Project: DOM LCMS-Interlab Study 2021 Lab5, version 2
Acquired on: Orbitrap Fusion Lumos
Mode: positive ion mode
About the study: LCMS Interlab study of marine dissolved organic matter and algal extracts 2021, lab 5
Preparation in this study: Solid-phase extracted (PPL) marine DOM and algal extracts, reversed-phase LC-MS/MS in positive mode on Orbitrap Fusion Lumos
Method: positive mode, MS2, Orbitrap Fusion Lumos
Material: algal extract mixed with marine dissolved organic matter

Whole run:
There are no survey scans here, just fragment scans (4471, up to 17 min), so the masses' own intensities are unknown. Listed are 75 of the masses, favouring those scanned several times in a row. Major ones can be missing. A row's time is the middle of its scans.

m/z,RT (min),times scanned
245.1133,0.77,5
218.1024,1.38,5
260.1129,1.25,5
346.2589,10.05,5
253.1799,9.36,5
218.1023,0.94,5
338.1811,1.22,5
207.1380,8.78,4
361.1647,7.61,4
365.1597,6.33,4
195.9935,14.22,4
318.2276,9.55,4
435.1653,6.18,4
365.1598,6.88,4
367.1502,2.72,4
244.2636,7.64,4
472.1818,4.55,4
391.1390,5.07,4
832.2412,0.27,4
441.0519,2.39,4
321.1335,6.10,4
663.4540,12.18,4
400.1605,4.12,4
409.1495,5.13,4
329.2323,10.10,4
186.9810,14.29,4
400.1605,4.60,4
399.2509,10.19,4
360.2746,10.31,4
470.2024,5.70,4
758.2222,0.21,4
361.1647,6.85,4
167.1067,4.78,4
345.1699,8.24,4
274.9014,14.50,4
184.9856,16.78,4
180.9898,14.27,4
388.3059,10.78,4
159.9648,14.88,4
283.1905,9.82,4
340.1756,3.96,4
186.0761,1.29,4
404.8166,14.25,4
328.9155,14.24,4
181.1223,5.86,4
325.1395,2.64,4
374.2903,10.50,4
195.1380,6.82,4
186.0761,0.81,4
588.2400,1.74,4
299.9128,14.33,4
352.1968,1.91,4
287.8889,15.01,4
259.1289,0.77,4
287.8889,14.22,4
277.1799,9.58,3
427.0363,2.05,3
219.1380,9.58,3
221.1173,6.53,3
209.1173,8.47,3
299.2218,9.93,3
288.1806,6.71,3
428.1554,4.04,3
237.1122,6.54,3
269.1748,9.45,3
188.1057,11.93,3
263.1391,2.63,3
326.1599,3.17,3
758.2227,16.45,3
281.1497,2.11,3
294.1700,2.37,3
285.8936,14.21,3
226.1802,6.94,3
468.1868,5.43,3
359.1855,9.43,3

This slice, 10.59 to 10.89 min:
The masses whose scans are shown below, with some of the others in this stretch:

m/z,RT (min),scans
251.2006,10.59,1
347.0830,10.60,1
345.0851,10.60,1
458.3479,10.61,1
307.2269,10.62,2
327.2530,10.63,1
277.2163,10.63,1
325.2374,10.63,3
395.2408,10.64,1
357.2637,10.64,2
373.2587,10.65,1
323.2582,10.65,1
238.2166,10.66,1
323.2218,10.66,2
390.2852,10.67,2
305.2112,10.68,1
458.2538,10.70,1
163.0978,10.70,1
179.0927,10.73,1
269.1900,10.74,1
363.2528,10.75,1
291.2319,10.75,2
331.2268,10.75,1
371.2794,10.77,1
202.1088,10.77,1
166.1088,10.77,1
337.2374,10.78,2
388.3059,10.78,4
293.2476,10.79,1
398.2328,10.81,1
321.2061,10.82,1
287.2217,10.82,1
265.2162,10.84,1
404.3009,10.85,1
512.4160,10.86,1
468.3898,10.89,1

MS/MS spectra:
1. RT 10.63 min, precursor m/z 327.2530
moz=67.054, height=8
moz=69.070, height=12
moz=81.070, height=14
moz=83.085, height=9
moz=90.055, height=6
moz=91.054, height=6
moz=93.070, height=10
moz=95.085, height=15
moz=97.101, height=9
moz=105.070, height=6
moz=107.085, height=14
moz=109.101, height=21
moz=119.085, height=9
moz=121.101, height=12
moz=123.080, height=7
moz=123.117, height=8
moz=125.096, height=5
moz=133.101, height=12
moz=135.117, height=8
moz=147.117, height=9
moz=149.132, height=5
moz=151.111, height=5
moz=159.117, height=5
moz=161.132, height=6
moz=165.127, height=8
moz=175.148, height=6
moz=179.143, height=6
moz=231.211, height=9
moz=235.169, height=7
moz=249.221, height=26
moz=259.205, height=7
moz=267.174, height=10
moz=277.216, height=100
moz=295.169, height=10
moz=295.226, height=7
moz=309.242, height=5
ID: Composition C19H35O4+; not identified further.
Peaks:
  67.054 = C5H7+
  69.070 = C5H9+
  81.070 = C6H9+
  83.085 = C6H11+
  91.054 = C7H7+
  93.070 = C7H9+
  95.085 = C7H11+
  97.101 = C7H13+
  105.070 = C8H9+
  107.085 = C8H11+
  109.101 = C8H13+
  119.085 = C9H11+
  121.101 = C9H13+
  123.080 = C8H11O+
  123.117 = C9H15+
  125.096 = C8H13O+
  133.101 = C10H13+
  135.117 = C10H15+ (C9H20O4 lost)
  147.117 = C11H15+
  149.132 = C11H17+ (C8H18O4 lost)
  151.111 = C10H15O+ (C9H20O3 lost)
  159.117 = C12H15+
  161.132 = C12H17+
  165.127 = C11H17O+ (C8H18O3 lost)
  175.148 = C13H19+
  179.143 = C12H19O+ (C7H16O3 lost)
  231.211 = C17H27+
  249.221 = C17H29O+ (C2H6O3 lost)
  259.205 = C18H27O+
  277.216 = C18H29O2+
  295.226 = C18H31O3+ (CH4O lost)
  309.242 = C19H33O3+ (H2O lost)

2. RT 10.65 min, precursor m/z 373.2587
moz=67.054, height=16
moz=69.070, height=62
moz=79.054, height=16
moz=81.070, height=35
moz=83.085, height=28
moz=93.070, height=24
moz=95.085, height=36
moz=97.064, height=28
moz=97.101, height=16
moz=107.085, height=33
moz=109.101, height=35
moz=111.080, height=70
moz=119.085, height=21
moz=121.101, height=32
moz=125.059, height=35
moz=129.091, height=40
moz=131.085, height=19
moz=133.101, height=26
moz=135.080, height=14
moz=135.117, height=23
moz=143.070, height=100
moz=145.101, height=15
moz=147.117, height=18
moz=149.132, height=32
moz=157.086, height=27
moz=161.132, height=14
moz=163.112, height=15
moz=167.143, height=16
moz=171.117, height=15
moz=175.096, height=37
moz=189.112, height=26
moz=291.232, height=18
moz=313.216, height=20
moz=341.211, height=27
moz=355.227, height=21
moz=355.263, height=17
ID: Tentative composition C20H37O6+.
Peaks:
  67.054 = C5H7+
  69.070 = C5H9+
  79.054 = C6H7+
  81.070 = C6H9+
  83.085 = C6H11+
  93.070 = C7H9+
  95.085 = C7H11+
  97.064 = C6H9O+
  97.101 = C7H13+
  107.085 = C8H11+
  109.101 = C8H13+
  111.080 = C7H11O+
  119.085 = C9H11+
  121.101 = C9H13+
  125.059 = C7H9O2+
  129.091 = C7H13O2+
  131.085 = C10H11+
  133.101 = C10H13+
  135.080 = C9H11O+
  135.117 = C10H15+
  143.070 = C7H11O3+
  145.101 = C11H13+
  147.117 = C11H15+
  149.132 = C11H17+
  157.086 = C8H13O3+
  161.132 = C12H17+
  163.112 = C11H15O+
  167.143 = C11H19O+
  171.117 = C13H15+
  175.096 = C8H15O4+ (C12H22O2 lost)
  189.112 = C9H17O4+ (C11H20O2 lost)
  291.232 = C19H31O2+

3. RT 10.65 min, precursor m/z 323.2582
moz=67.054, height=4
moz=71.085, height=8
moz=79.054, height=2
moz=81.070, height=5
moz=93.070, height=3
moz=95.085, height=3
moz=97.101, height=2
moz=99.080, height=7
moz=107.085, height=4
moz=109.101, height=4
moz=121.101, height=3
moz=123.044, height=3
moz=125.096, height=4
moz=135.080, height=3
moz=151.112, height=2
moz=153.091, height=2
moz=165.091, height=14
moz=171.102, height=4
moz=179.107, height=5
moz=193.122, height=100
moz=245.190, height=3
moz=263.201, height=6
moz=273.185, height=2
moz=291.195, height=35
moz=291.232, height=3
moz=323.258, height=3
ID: Composition C20H35O3+; not identified further.
Peaks:
  71.085 = C5H11+
  81.070 = C6H9+
  99.080 = C6H11O+
  107.085 = C8H11+
  109.101 = C8H13+
  165.091 = C10H13O2+ (C10H22O lost)
  171.102 = C9H15O3+ (C11H20 lost)
  179.107 = C11H15O2+ (C9H20O lost)
  193.122 = C12H17O2+ (C8H18O lost)
  263.201 = C17H27O2+ (C3H8O lost)
  323.258 = C20H35O3+ precursor

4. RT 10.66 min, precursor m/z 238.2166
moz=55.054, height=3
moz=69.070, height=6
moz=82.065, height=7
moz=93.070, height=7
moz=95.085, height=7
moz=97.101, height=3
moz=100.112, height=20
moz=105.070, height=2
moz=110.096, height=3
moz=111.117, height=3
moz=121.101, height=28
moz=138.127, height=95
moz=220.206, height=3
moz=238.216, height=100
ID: Composition C15H28NO+; not identified further.
Peaks:
  69.070 = C5H9+ (C10H19NO lost)
  82.065 = C5H8N+ (C10H20O lost)
  93.070 = C7H9+ (C8H19NO lost)
  95.085 = C7H11+ (C8H17NO lost)
  100.112 = C6H14N+ (C9H14O lost)
  121.101 = C9H13+ (C6H15NO lost)
  138.127 = C9H16N+ (C6H12O lost)
  238.216 = C15H28NO+ precursor

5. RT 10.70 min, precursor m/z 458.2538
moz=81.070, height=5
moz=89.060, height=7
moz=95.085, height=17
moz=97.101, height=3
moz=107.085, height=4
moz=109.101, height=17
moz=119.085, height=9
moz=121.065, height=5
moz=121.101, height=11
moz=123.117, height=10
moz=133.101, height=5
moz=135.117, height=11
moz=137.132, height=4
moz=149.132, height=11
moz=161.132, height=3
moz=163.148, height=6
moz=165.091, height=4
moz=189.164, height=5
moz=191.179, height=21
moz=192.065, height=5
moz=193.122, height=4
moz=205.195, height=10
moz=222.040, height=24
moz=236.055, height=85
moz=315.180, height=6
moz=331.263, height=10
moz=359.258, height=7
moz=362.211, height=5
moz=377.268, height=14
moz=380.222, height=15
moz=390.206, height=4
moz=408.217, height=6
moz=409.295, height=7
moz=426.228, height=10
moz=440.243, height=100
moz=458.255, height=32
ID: Composition C26H36NO6+; not identified further.
Peaks:
  81.070 = C6H9+
  95.085 = C7H11+
  109.101 = C8H13+
  119.085 = C9H11+
  121.065 = C8H9O+
  121.101 = C9H13+
  123.117 = C9H15+
  133.101 = C10H13+
  135.117 = C10H15+
  137.132 = C10H17+
  149.132 = C11H17+
  163.148 = C12H19+
  189.164 = C14H21+
  191.179 = C14H23+
  192.065 = C10H10NO3+
  205.195 = C15H25+
  222.040 = C10H8NO5+
  236.055 = C11H10NO5+
  315.180 = C16H27O6+ (C10H9N lost)
  359.258 = C23H35O3+ (C3HNO3 lost)
  362.211 = C24H28NO2+
  380.222 = C24H30NO3+ (C2H6O3 lost)
  408.217 = C25H30NO4+
  440.243 = C26H34NO5+ (H2O lost)
  458.255 = C26H36NO6+ precursor

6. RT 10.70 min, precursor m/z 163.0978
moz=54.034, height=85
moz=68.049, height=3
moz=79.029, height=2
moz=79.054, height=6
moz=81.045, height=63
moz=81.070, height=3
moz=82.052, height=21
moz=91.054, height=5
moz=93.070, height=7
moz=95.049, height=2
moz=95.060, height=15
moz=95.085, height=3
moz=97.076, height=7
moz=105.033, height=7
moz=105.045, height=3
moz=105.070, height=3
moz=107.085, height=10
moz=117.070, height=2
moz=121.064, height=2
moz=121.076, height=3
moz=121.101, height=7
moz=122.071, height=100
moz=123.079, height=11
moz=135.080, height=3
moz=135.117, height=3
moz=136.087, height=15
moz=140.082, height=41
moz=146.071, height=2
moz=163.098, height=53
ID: Composition C8H11N4+; not identified further.
Peaks:
  54.034 = C3H4N+ (C5H7N3 lost)
  79.054 = C6H7+ (C2H4N4 lost)
  81.045 = C4H5N2+ (C4H6N2 lost)
  95.060 = C5H7N2+ (C3H4N2 lost)
  97.076 = C5H9N2+ (C3H2N2 lost)
  122.071 = C6H8N3+ (C2H3N lost)
  123.079 = C6H9N3+•
  136.087 = C7H10N3+ (HCN lost)
  163.098 = C8H11N4+ precursor

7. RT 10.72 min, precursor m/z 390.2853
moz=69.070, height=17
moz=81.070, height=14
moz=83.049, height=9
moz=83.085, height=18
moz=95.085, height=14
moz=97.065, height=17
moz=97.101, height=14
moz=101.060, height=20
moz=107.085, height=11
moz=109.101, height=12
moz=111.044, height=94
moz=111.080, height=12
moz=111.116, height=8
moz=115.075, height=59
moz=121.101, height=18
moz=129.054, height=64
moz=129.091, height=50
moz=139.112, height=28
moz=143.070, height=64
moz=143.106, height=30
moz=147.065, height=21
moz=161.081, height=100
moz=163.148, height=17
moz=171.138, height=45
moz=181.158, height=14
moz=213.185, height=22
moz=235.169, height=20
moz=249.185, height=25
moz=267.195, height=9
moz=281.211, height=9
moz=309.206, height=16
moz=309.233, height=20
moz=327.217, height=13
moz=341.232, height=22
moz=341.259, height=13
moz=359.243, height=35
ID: Ion C20H40NO6+, likely [M+NH4]+ of C20H36O6; structure open.
Peaks:
  69.070 = C5H9+
  81.070 = C6H9+
  83.049 = C5H7O+
  83.085 = C6H11+
  95.085 = C7H11+
  97.065 = C6H9O+
  97.101 = C7H13+
  101.060 = C5H9O2+
  107.085 = C8H11+
  109.101 = C8H13+
  111.044 = C6H7O2+
  111.080 = C7H11O+
  111.116 = C8H15+
  115.075 = C6H11O2+
  121.101 = C9H13+
  129.054 = C6H9O3+
  129.091 = C7H13O2+
  139.112 = C9H15O+
  143.070 = C7H11O3+
  143.106 = C8H15O2+
  147.065 = C6H11O4+
  161.081 = C7H13O4+
  163.148 = C12H19+
  171.138 = C10H19O2+
  181.158 = C12H21O+
  213.185 = C13H25O2+ (C7H15NO4 lost)
  281.211 = C17H29O3+
  309.206 = C18H29O4+
  327.217 = C18H31O5+
  341.232 = C19H33O5+
  359.243 = C19H35O6+ (CH5N lost)

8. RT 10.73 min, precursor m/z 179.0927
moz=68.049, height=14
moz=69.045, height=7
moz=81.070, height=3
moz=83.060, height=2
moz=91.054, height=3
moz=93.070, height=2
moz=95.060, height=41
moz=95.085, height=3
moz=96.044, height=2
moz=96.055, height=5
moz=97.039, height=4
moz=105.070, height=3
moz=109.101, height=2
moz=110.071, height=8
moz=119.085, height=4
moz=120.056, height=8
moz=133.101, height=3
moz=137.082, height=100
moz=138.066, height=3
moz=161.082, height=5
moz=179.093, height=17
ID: Composition C8H11N4O+; not identified further.
Peaks:
  68.049 = C4H6N+ (C4H5N3O lost)
  69.045 = C3H5N2+ (C5H6N2O lost)
  95.060 = C5H7N2+ (C3H4N2O lost)
  96.055 = C4H6N3+ (C4H5NO lost)
  110.071 = C5H8N3+ (C3H3NO lost)
  120.056 = C6H6N3+ (C2H5NO lost)
  137.082 = C6H9N4+ (C2H2O lost)
  161.082 = C8H9N4+ (H2O lost)
  179.093 = C8H11N4O+ precursor

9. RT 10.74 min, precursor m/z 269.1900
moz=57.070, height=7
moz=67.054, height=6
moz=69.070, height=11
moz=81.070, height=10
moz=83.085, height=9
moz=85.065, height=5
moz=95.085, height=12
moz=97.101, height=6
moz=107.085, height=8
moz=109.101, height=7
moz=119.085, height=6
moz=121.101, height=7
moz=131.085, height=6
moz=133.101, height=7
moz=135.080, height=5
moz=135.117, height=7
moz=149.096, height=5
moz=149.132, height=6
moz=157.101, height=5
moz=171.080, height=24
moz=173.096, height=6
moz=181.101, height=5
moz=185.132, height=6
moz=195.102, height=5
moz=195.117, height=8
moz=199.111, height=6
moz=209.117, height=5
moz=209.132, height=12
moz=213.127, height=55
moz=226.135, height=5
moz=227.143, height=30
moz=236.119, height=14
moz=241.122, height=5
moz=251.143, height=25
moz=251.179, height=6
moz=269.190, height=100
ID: Composition C19H25O+; not identified further.
Peaks:
  57.070 = C4H9+
  67.054 = C5H7+
  69.070 = C5H9+
  81.070 = C6H9+ (C13H16O lost)
  83.085 = C6H11+ (C13H14O lost)
  85.065 = C5H9O+ (C14H16 lost)
  95.085 = C7H11+ (C12H14O lost)
  97.101 = C7H13+ (C12H12O lost)
  107.085 = C8H11+ (C11H14O lost)
  109.101 = C8H13+ (C11H12O lost)
  119.085 = C9H11+ (C10H14O lost)
  121.101 = C9H13+ (C10H12O lost)
  131.085 = C10H11+ (C9H14O lost)
  133.101 = C10H13+ (C9H12O lost)
  135.080 = C9H11O+ (C10H14 lost)
  135.117 = C10H15+ (C9H10O lost)
  149.096 = C10H13O+ (C9H12 lost)
  149.132 = C11H17+ (C8H8O lost)
  157.101 = C12H13+ (C7H12O lost)
  171.080 = C12H11O+ (C7H14 lost)
  173.096 = C12H13O+ (C7H12 lost)
  181.101 = C14H13+ (C5H12O lost)
  185.132 = C14H17+ (C5H8O lost)
  195.117 = C15H15+ (C4H10O lost)
  199.111 = C14H15O+ (C5H10 lost)
  209.132 = C16H17+ (C3H8O lost)
  213.127 = C15H17O+ (C4H8 lost)
  227.143 = C16H19O+ (C3H6 lost)
  251.179 = C19H23+ (H2O lost)
  269.190 = C19H25O+ precursor

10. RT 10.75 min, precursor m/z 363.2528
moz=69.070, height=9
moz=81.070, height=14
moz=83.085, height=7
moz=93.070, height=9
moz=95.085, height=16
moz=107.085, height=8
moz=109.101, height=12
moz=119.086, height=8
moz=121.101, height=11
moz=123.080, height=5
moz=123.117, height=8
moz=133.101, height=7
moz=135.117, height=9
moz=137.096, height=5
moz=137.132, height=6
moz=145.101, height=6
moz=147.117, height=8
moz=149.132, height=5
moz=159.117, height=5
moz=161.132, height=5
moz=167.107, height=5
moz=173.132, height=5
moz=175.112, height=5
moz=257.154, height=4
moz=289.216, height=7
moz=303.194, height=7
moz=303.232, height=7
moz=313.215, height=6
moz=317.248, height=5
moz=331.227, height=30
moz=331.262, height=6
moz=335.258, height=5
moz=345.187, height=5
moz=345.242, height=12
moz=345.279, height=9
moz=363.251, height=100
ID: Composition C22H35O4+; not identified further.
Peaks:
  69.070 = C5H9+
  81.070 = C6H9+
  83.085 = C6H11+
  93.070 = C7H9+
  95.085 = C7H11+
  107.085 = C8H11+
  109.101 = C8H13+
  119.086 = C9H11+
  121.101 = C9H13+
  123.080 = C8H11O+
  123.117 = C9H15+
  133.101 = C10H13+
  135.117 = C10H15+
  137.096 = C9H13O+
  137.132 = C10H17+
  145.101 = C11H13+
  147.117 = C11H15+
  149.132 = C11H17+
  159.117 = C12H15+
  161.132 = C12H17+
  167.107 = C10H15O2+ (C12H20O2 lost)
  173.132 = C13H17+ (C9H18O4 lost)
  175.112 = C12H15O+ (C10H20O3 lost)
  289.216 = C19H29O2+ (C3H6O2 lost)
  303.194 = C19H27O3+ (C3H8O lost)
  303.232 = C20H31O2+ (C2H4O2 lost)
  313.215 = C21H29O2+
  331.227 = C21H31O3+ (CH4O lost)
  335.258 = C21H35O3+ (CO lost)
  345.242 = C22H33O3+ (H2O lost)
  363.251 = C22H35O4+ precursor

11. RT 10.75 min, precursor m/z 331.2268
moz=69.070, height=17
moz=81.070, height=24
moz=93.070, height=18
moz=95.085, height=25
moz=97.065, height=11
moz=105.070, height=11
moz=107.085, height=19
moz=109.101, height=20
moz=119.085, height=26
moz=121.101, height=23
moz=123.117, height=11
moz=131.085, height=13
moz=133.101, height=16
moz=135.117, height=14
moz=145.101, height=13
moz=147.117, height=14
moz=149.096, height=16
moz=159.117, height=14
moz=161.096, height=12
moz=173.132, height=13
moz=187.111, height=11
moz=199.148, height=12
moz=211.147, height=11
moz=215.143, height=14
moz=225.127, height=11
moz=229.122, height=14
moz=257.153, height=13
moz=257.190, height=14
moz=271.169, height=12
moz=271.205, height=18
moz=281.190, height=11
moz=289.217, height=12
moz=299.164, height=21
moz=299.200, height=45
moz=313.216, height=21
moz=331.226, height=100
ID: Composition C21H31O3+; not identified further.
Peaks:
  69.070 = C5H9+
  81.070 = C6H9+
  93.070 = C7H9+
  95.085 = C7H11+
  97.065 = C6H9O+
  105.070 = C8H9+
  107.085 = C8H11+
  109.101 = C8H13+
  119.085 = C9H11+
  121.101 = C9H13+
  123.117 = C9H15+
  131.085 = C10H11+
  133.101 = C10H13+ (C11H18O3 lost)
  135.117 = C10H15+ (C11H16O3 lost)
  145.101 = C11H13+ (C10H18O3 lost)
  147.117 = C11H15+ (C10H16O3 lost)
  149.096 = C10H13O+ (C11H18O2 lost)
  159.117 = C12H15+ (C9H16O3 lost)
  161.096 = C11H13O+ (C10H18O2 lost)
  173.132 = C13H17+ (C8H14O3 lost)
  187.111 = C13H15O+ (C8H16O2 lost)
  199.148 = C15H19+ (C6H12O3 lost)
  211.147 = C16H19+ (C5H12O3 lost)
  215.143 = C15H19O+ (C6H12O2 lost)
  229.122 = C15H17O2+ (C6H14O lost)
  257.153 = C17H21O2+ (C4H10O lost)
  257.190 = C18H25O+ (C3H6O2 lost)
  271.169 = C18H23O2+ (C3H8O lost)
  271.205 = C19H27O+ (C2H4O2 lost)
  281.190 = C20H25O+
  289.217 = C19H29O2+ (C2H2O lost)
  299.200 = C20H27O2+ (CH4O lost)
  313.216 = C21H29O2+ (H2O lost)
  331.226 = C21H31O3+ precursor

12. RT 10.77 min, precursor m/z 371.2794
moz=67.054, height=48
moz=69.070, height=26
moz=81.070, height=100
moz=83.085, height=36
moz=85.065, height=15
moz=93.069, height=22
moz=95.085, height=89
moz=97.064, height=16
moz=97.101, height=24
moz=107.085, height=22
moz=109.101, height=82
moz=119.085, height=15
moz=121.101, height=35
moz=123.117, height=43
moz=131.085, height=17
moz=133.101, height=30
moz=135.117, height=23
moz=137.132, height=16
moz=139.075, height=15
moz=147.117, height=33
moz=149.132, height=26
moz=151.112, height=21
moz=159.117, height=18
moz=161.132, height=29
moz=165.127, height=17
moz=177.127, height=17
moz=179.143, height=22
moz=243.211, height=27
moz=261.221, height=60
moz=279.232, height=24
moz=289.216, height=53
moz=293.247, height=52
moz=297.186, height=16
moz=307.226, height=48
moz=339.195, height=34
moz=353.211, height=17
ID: Ion C21H39O5+, likely [M+H]+ of C21H38O5; structure open.
Peaks:
  67.054 = C5H7+
  69.070 = C5H9+
  81.070 = C6H9+
  83.085 = C6H11+
  85.065 = C5H9O+
  93.069 = C7H9+
  95.085 = C7H11+
  97.064 = C6H9O+
  97.101 = C7H13+
  107.085 = C8H11+
  109.101 = C8H13+
  119.085 = C9H11+
  121.101 = C9H13+
  123.117 = C9H15+
  131.085 = C10H11+
  133.101 = C10H13+
  135.117 = C10H15+
  137.132 = C10H17+
  139.075 = C8H11O2+
  147.117 = C11H15+
  149.132 = C11H17+
  151.112 = C10H15O+
  159.117 = C12H15+
  161.132 = C12H17+
  165.127 = C11H17O+
  177.127 = C12H17O+
  179.143 = C12H19O+ (C9H20O4 lost)
  243.211 = C18H27+
  261.221 = C18H29O+
  279.232 = C18H31O2+ (C3H8O3 lost)
  289.216 = C19H29O2+
  293.247 = C19H33O2+ (C2H6O3 lost)
  307.226 = C19H31O3+

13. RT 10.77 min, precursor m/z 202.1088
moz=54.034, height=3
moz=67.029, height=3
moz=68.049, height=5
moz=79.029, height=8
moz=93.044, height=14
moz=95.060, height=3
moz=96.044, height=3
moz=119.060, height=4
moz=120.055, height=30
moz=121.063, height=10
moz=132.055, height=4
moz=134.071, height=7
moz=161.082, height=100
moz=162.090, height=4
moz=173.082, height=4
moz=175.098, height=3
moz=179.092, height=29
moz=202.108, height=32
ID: Composition C10H12N5+; not identified further.
Peaks:
  68.049 = C4H6N+ (C6H6N4 lost)
  79.029 = C4H3N2+ (C6H9N3 lost)
  93.044 = C5H5N2+ (C5H7N3 lost)
  119.060 = C7H7N2+ (C3H5N3 lost)
  120.055 = C6H6N3+ (C4H6N2 lost)
  121.063 = C6H7N3+•
  132.055 = C7H6N3+ (C3H6N2 lost)
  134.071 = C7H8N3+ (C3H4N2 lost)
  161.082 = C8H9N4+ (C2H3N lost)
  173.082 = C9H9N4+ (CH3N lost)
  202.108 = C10H12N5+ precursor

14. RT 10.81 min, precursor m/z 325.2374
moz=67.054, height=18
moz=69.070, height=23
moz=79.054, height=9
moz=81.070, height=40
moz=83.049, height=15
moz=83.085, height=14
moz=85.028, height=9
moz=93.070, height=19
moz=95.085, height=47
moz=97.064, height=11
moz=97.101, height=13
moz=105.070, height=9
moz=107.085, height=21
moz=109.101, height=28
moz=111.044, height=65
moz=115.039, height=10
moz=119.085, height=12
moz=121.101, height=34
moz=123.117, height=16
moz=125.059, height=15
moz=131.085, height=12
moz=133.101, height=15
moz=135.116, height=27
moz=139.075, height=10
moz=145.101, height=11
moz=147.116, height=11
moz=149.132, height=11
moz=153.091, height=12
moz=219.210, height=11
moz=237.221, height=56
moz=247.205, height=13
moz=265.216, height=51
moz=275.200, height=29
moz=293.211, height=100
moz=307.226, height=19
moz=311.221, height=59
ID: Composition C19H33O4+; not identified further.
Peaks:
  67.054 = C5H7+
  69.070 = C5H9+
  79.054 = C6H7+
  81.070 = C6H9+
  83.049 = C5H7O+
  83.085 = C6H11+
  85.028 = C4H5O2+
  93.070 = C7H9+
  95.085 = C7H11+
  97.064 = C6H9O+
  97.101 = C7H13+
  105.070 = C8H9+
  107.085 = C8H11+
  109.101 = C8H13+
  111.044 = C6H7O2+
  115.039 = C5H7O3+
  119.085 = C9H11+
  121.101 = C9H13+
  123.117 = C9H15+
  125.059 = C7H9O2+
  131.085 = C10H11+
  133.101 = C10H13+ (C9H20O4 lost)
  135.116 = C10H15+ (C9H18O4 lost)
  139.075 = C8H11O2+ (C11H22O2 lost)
  145.101 = C11H13+
  147.116 = C11H15+ (C8H18O4 lost)
  149.132 = C11H17+ (C8H16O4 lost)
  153.091 = C9H13O2+ (C10H20O2 lost)
  219.210 = C16H27+ (C3H6O4 lost)
  237.221 = C16H29O+ (C3H4O3 lost)
  247.205 = C17H27O+ (C2H6O3 lost)
  265.216 = C17H29O2+ (C2H4O2 lost)
  275.200 = C18H27O2+
  293.211 = C18H29O3+ (CH4O lost)
  307.226 = C19H31O3+ (H2O lost)
  311.221 = C18H31O4+ (CH2 lost)

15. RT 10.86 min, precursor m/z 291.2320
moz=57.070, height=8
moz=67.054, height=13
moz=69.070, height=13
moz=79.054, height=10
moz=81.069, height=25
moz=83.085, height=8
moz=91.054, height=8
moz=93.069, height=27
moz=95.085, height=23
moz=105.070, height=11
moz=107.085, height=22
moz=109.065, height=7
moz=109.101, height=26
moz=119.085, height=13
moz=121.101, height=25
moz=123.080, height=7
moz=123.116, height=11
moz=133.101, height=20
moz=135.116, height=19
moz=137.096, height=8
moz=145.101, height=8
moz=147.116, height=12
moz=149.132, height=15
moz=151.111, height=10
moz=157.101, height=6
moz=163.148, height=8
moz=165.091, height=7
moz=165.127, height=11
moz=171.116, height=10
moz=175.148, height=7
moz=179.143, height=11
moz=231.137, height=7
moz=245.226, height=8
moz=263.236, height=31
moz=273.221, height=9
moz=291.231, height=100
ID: Composition C19H31O2+; not identified further.
Peaks:
  57.070 = C4H9+
  67.054 = C5H7+
  69.070 = C5H9+
  79.054 = C6H7+
  81.069 = C6H9+
  83.085 = C6H11+
  91.054 = C7H7+
  93.069 = C7H9+ (C12H22O2 lost)
  95.085 = C7H11+ (C12H20O2 lost)
  105.070 = C8H9+ (C11H22O2 lost)
  107.085 = C8H11+ (C11H20O2 lost)
  109.065 = C7H9O+ (C12H22O lost)
  109.101 = C8H13+ (C11H18O2 lost)
  119.085 = C9H11+ (C10H20O2 lost)
  121.101 = C9H13+ (C10H18O2 lost)
  123.080 = C8H11O+ (C11H20O lost)
  123.116 = C9H15+ (C10H16O2 lost)
  133.101 = C10H13+ (C9H18O2 lost)
  135.116 = C10H15+ (C9H16O2 lost)
  137.096 = C9H13O+ (C10H18O lost)
  145.101 = C11H13+ (C8H18O2 lost)
  147.116 = C11H15+ (C8H16O2 lost)
  149.132 = C11H17+ (C8H14O2 lost)
  151.111 = C10H15O+ (C9H16O lost)
  157.101 = C12H13+
  163.148 = C12H19+ (C7H12O2 lost)
  165.091 = C10H13O2+ (C9H18 lost)
  165.127 = C11H17O+ (C8H14O lost)
  175.148 = C13H19+ (C6H12O2 lost)
  179.143 = C12H19O+ (C7H12O lost)
  245.226 = C18H29+ (CH2O2 lost)
  263.236 = C18H31O+ (CO lost)
  273.221 = C19H29O+ (H2O lost)
  291.231 = C19H31O2+ precursor

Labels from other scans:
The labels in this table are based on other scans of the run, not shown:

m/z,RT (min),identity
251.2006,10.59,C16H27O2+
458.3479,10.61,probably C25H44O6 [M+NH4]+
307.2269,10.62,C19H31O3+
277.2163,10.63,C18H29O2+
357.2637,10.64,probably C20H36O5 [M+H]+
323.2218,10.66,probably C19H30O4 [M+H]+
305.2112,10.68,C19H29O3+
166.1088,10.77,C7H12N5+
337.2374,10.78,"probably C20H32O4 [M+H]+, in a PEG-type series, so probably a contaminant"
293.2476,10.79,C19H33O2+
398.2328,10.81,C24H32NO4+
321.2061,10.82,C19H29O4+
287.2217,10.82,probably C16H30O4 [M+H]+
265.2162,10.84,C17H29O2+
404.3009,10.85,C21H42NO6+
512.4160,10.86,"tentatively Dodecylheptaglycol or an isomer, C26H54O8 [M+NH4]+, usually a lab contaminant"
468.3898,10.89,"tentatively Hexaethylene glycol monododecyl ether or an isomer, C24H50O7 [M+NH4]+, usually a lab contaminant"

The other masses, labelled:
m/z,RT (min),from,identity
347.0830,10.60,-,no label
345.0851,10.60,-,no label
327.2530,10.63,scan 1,C19H35O4+
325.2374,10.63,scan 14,C19H33O4+
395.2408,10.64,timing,probably [M+Na]+ of the molecule that gives 390.2852 (C20H36O6)
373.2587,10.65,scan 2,tentatively C20H37O6+
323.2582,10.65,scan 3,C20H35O3+
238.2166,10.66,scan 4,C15H28NO+
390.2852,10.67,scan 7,probably C20H36O6 [M+NH4]+
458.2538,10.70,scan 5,C26H36NO6+
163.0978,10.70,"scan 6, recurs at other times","C8H11N4+ (perhaps background, or a peak's tail)"
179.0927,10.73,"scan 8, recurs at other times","C8H11N4O+ (perhaps background, or a peak's tail)"
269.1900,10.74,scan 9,C19H25O+
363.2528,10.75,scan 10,C22H35O4+
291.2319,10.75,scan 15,C19H31O2+
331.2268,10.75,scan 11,C21H31O3+
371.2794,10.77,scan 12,probably C21H38O5 [M+H]+
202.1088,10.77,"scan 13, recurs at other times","C10H12N5+ (perhaps background, or a peak's tail)"
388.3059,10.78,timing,probably [M+NH4]+ of the molecule that gives 371.2794 (C21H38O5)

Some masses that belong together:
- At 10.67 min, 2 masses probably come from one molecule, C20H36O6: 390.2852 [M+NH4]+ and 395.2408 [M+Na]+.
- At 10.77 min, 2 masses probably come from one molecule, C21H38O5: 371.2794 [M+H]+ and 388.3059 [M+NH4]+.